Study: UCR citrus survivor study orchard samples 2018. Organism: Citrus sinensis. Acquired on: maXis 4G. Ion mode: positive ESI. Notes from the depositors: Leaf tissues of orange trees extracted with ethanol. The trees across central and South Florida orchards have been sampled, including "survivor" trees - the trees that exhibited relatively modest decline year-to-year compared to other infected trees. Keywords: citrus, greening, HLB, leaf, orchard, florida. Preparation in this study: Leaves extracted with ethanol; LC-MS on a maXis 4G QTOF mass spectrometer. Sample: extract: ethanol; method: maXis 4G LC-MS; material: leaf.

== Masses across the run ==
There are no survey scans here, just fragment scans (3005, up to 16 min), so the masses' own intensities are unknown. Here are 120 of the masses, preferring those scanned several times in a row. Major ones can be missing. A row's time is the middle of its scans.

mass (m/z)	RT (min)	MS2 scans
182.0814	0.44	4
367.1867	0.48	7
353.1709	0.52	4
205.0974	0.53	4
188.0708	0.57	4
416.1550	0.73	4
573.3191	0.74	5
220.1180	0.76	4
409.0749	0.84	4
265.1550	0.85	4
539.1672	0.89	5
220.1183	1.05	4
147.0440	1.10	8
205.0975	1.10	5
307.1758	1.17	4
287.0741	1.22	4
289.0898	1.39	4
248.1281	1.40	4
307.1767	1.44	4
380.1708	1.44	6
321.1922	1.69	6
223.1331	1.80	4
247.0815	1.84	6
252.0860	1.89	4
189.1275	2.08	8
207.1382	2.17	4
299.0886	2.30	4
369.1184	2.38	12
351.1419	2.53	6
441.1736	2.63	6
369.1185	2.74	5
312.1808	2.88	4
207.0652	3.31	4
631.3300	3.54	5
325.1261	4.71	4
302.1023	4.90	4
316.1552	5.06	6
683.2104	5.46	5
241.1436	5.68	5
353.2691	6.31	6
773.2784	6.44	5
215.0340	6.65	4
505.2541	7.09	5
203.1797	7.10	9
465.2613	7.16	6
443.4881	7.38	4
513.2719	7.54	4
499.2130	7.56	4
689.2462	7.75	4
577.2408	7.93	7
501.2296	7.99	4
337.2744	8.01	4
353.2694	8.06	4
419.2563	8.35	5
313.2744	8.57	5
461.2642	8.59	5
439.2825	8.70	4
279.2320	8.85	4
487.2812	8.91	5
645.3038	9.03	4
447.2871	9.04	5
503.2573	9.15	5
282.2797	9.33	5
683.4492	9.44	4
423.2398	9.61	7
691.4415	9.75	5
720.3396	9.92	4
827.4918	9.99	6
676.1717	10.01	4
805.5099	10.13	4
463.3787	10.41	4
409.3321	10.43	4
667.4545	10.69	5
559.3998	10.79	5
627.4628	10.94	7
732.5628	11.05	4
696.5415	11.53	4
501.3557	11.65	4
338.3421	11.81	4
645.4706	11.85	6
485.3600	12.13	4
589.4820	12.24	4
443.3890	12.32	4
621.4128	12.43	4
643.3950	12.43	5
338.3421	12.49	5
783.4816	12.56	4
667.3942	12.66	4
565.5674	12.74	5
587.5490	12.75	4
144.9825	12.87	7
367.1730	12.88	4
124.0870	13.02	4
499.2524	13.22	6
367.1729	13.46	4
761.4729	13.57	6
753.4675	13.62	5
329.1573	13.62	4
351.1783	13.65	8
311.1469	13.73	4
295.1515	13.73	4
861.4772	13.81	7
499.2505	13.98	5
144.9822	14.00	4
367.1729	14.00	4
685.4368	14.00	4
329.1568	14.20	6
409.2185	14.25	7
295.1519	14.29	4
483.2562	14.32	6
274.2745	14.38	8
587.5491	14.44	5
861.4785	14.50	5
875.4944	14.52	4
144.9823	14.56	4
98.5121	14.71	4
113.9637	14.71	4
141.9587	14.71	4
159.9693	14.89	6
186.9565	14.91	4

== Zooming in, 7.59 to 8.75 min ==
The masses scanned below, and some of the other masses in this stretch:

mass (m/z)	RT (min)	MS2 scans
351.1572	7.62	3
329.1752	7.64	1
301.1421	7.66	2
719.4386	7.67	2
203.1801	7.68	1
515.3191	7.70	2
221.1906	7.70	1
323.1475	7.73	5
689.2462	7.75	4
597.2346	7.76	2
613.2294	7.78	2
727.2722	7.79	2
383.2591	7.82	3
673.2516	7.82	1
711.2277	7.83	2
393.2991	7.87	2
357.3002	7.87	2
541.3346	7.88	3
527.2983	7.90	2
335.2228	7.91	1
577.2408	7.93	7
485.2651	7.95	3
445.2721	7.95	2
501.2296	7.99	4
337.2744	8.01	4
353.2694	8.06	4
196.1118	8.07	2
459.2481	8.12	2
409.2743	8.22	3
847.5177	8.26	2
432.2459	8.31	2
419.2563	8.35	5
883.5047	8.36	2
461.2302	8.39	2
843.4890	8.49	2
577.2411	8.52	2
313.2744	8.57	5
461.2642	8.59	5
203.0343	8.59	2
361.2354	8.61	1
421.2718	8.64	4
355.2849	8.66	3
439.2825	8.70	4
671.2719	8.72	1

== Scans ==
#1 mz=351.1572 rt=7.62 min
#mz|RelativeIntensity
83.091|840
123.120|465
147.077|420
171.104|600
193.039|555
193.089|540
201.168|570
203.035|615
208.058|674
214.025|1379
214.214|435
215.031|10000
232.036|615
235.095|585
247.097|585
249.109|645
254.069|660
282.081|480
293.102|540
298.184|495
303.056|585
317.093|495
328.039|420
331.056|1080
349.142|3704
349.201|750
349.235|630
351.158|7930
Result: Ion C20H24NaO4+, likely [M+Na]+ of C20H24O4; structure open. Estimated probability 0.86. Class: Prenol lipids.
Ranked candidates for C20H24O4 [M+Na]+:
- COc1cc2oc(=O)ccc2cc1OCC=C(C)CCC=C(C)C 0.11
- CC(C)=CCOc1ccc2c(C)cc(=O)oc2c1OCC=C(C)C 0.09
- COc1cc2ccc(=O)oc2cc1OCC=C(C)CCC=C(C)C 0.06
- none of these 0.74
Peak formulas, by exact mass:
- 351.158 precursor
- 247.097 C14H15O4+
- 235.095 C11H16NaO4+
- 215.031 C10H8NaO4+
- 203.035 C11H7O4+
- 147.077 C8H12NaO+

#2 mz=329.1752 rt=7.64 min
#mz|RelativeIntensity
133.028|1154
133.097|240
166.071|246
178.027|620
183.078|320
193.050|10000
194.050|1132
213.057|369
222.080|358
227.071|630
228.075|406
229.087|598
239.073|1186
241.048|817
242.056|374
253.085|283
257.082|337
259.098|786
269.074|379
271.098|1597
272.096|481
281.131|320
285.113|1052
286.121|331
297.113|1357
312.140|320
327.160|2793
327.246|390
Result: Elutes with scan 1, and together they fit one molecule, C20H24O4, as [M+Na]+ there and [M+H]+ here. That would make the ion C20H25O4+.
Ranked candidates for C20H24O4 [M+H]+:
- COc1cc2ccc(=O)oc2cc1OCC=C(C)CCC=C(C)C 0.19
- COc1cc2oc(=O)ccc2cc1OCC=C(C)CCC=C(C)C 0.14
- COc1ccc2cc(OCC=C(C)CCC=C(C)C)c(=O)oc2c1 0.05
- none of these 0.62
Peak formulas, by exact mass:
- 285.113 C17H17O4+ (loss of C3H8)
- 229.087 C14H13O3+
- 227.071 C14H11O3+
- 193.050 C10H9O4+
- 133.028 C8H5O2+

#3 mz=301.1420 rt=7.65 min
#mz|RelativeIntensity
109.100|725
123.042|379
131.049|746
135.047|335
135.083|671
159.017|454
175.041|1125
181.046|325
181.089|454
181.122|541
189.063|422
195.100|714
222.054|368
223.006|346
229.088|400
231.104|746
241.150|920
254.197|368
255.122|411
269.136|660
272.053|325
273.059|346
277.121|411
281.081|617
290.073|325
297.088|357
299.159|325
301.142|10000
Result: Best ion formula, uncertain: C16H22NaO4+. This scan alone may not settle the call.

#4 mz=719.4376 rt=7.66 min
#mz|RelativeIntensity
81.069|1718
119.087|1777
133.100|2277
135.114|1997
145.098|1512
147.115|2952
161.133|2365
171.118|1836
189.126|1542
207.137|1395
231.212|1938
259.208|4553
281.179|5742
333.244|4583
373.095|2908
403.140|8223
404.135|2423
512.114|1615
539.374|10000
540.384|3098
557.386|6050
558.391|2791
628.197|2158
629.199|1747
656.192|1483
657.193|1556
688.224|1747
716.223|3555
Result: Best ion formula, uncertain: C40H63O11+. This scan alone may not settle the call.

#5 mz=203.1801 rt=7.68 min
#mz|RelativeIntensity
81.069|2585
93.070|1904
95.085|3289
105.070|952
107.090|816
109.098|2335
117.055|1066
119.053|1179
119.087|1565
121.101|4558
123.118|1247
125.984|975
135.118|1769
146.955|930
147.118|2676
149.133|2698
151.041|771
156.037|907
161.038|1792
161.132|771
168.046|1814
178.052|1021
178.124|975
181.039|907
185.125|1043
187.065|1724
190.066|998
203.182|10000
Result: Mass differences fit C4H8 to 147.118, C5H8 to 135.118. By mass alone: 149.133 C11H17+, 121.101 C9H13+, 105.070 C8H9+, 95.085 C7H11+, 93.070 C7H9+, 81.069 C6H9+. Tentative formulas, best first: C15H23+, score 0.30. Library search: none.

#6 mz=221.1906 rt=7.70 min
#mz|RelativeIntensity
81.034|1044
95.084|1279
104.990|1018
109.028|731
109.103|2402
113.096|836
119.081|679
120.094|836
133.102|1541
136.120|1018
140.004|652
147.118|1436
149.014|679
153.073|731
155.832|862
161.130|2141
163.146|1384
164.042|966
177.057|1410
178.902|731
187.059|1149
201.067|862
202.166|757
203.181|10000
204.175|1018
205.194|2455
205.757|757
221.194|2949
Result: Best ion formula, uncertain: C15H25O+.

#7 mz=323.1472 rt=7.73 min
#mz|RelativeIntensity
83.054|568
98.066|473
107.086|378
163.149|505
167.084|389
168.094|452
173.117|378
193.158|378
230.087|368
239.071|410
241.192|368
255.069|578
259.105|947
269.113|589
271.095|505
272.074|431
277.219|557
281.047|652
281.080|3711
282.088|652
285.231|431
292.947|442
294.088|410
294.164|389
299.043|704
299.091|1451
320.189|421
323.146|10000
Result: By mass alone: 173.117 C9H17O3+, 163.149 C12H19+, 107.086 C8H11+. Formula: undetermined. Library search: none.

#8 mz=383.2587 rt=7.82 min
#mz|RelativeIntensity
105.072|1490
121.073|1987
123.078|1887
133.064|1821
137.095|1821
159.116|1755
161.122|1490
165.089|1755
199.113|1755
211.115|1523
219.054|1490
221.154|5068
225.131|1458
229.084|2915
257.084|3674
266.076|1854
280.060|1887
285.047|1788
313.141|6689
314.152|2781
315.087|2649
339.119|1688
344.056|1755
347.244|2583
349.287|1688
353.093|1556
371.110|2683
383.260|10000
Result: Best ion formula, uncertain: C25H35O3+. This scan alone may not settle the call. Some main peaks are unassigned, so the spectrum may be mixed.

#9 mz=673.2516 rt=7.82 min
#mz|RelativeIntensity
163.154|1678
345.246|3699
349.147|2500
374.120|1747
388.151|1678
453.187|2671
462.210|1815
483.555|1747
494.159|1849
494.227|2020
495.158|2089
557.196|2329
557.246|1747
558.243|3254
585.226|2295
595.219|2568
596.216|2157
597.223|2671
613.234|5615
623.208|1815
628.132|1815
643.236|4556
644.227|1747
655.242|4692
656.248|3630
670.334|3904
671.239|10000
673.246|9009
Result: Mass differences fit H2O to 655.242, C12H20O10 to 349.147. Formula: undetermined. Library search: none.

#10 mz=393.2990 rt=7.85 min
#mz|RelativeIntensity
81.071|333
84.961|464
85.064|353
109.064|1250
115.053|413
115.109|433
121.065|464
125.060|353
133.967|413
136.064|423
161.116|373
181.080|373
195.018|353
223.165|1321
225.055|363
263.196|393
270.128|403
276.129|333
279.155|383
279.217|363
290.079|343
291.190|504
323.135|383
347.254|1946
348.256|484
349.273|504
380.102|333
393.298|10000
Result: Best ion formula, uncertain: C24H41O4+. This scan alone may not settle the call.

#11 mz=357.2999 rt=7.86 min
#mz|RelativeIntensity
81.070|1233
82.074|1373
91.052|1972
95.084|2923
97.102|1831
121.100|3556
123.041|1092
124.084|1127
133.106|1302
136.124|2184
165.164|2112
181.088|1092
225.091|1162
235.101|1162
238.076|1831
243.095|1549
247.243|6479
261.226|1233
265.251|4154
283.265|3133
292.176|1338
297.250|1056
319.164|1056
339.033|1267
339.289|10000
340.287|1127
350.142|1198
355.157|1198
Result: Tentatively the lipid MG 18:1 (C21H40O4, [M+H]+).

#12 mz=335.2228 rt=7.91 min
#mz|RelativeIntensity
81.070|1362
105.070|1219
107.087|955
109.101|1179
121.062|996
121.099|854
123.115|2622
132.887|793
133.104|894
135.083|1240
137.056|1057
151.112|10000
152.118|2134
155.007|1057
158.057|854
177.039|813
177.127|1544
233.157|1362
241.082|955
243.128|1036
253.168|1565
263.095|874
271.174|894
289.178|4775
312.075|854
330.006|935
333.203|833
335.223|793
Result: Best ion formula, uncertain: C20H31O4+. This scan alone may not settle the call.

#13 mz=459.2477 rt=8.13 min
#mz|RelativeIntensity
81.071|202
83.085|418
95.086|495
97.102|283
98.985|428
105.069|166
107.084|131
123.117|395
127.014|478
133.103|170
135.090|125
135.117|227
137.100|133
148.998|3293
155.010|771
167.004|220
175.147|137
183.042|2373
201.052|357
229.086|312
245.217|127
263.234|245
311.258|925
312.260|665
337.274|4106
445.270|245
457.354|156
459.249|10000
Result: Ion C21H41NaO7P+, likely [M+Na]+ of C21H41O7P; structure open. This scan alone may not settle the call. Estimated probability 0.88.
Ranked candidates for C21H41O7P [M+Na]+:
- CCCCCCC=CCCCCCCCC(=O)OCC(O)COP(=O)(O)OCC (in silico) 0.10
- CCCCCCC=CCCCCCCCC(=O)OCC(O)COP(=O)(OC)OC (in silico) 0.05
- none of these 0.85
Peak formulas, by exact mass:
- 459.249 precursor
- 311.258 C19H35O3+
- 263.234 C16H32NaO+
- 148.998 C2H7NaO4P+
- 135.117 C10H15+
- 123.117 C9H15+
- 95.086 C7H11+
- 83.085 C6H11+
- 81.071 C6H9+

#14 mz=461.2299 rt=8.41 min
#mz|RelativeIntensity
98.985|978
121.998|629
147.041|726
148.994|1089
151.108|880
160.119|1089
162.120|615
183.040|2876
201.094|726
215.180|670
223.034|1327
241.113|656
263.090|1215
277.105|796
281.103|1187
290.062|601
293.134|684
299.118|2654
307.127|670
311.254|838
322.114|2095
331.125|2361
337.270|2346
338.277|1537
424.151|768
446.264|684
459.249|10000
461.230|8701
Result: By mass alone: 151.108 C5H15N2O3+. Formula: undetermined. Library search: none.

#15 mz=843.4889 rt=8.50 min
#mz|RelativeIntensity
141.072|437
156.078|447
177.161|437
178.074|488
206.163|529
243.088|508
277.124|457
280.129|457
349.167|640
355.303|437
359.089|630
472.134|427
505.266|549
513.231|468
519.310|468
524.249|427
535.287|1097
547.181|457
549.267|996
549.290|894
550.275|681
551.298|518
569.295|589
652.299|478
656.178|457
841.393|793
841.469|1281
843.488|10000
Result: Best ion formula, uncertain: C45H72NaO13+. This scan alone may not settle the call.

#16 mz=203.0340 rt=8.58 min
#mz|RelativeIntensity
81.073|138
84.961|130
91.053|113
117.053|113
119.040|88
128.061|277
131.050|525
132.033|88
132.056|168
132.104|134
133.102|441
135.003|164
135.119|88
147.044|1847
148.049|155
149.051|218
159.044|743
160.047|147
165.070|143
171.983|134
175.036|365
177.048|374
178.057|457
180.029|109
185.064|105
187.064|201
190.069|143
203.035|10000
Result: Likely Bergaptol, O=c1ccc2c(O)c3ccoc3cc2o1 or a close isomer (C11H6O4, [M+H]+).

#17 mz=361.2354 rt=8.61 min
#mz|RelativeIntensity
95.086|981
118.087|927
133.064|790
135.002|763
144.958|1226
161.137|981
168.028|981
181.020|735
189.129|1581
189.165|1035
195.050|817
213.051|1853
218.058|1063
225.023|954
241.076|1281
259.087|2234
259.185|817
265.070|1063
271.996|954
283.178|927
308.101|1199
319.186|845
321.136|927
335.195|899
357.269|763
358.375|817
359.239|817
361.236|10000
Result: Best ion formula, uncertain: C20H34NaO4+. This scan alone may not settle the call.

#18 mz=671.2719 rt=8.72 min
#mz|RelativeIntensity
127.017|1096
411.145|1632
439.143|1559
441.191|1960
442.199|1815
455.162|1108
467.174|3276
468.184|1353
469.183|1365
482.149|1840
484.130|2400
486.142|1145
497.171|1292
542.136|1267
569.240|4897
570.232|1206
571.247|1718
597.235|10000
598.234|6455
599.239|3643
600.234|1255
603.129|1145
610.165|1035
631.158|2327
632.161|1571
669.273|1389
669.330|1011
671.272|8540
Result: Tentative formulas, best first: C39H40N2NaO7+, score 0.10. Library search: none.

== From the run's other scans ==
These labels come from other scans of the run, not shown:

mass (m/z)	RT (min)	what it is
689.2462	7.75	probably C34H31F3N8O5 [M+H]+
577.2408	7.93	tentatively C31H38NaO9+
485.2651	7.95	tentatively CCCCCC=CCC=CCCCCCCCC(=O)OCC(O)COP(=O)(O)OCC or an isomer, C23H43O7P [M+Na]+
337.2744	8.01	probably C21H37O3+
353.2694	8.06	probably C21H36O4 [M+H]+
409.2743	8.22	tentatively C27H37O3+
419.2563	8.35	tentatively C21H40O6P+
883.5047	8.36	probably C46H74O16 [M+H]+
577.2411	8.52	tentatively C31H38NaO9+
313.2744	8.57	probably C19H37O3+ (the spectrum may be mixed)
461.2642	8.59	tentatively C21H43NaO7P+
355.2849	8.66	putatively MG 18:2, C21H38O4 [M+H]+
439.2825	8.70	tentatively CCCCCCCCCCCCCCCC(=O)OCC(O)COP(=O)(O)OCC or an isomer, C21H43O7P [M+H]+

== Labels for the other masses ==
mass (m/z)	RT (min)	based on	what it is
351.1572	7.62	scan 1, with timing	probably [M+Na]+ of the molecule that gives 329.1752 (C20H24O4)
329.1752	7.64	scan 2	probably C20H24O4 [M+H]+
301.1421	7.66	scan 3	tentatively C16H22NaO4+
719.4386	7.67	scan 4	tentatively C40H63O11+
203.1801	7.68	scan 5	no label
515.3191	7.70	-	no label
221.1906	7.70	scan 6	tentatively C15H25O+
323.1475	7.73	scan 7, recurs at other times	no label (perhaps background, or a peak's tail)
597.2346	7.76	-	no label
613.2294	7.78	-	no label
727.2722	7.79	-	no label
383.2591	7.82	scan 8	tentatively C25H35O3+ (the spectrum may be mixed)
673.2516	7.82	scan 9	no label
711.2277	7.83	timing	probably [M+Na]+ of the molecule that gives 689.2462 (C34H31F3N8O5)
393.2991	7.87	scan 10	tentatively C24H41O4+
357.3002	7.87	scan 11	tentatively MG 18:1, C21H40O4 [M+H]+
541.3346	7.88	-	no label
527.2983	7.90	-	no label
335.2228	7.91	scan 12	tentatively C20H31O4+
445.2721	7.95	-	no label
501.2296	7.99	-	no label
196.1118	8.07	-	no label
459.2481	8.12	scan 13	probably C21H41O7P [M+Na]+
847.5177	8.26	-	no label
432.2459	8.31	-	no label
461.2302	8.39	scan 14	no label
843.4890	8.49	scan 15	tentatively C45H72NaO13+
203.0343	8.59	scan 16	likely Bergaptol or an isomer, C11H6O4 [M+H]+
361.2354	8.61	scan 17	tentatively C20H34NaO4+
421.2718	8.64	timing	probably [M+H-H2O]+ of the molecule that gives 439.2825 (tentatively CCCCCCCCCCCCCCCC(=O)OCC(O)COP(=O)(O)OCC or an isomer)
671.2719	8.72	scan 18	no label

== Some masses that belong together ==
- At 7.64 min, 2 masses probably come from one molecule, C20H24O4: 329.1752 [M+H]+ and 351.1572 [M+Na]+.
- At 7.75 min, 2 masses probably come from one molecule, C34H31F3N8O5: 689.2462 [M+H]+ and 711.2277 [M+Na]+.
- At 8.70 min, 2 masses probably come from one molecule, tentatively CCCCCCCCCCCCCCCC(=O)OCC(O)COP(=O)(O)OCC or an isomer (C21H43O7P): 439.2825 [M+H]+ and 421.2718 [M+H-H2O]+.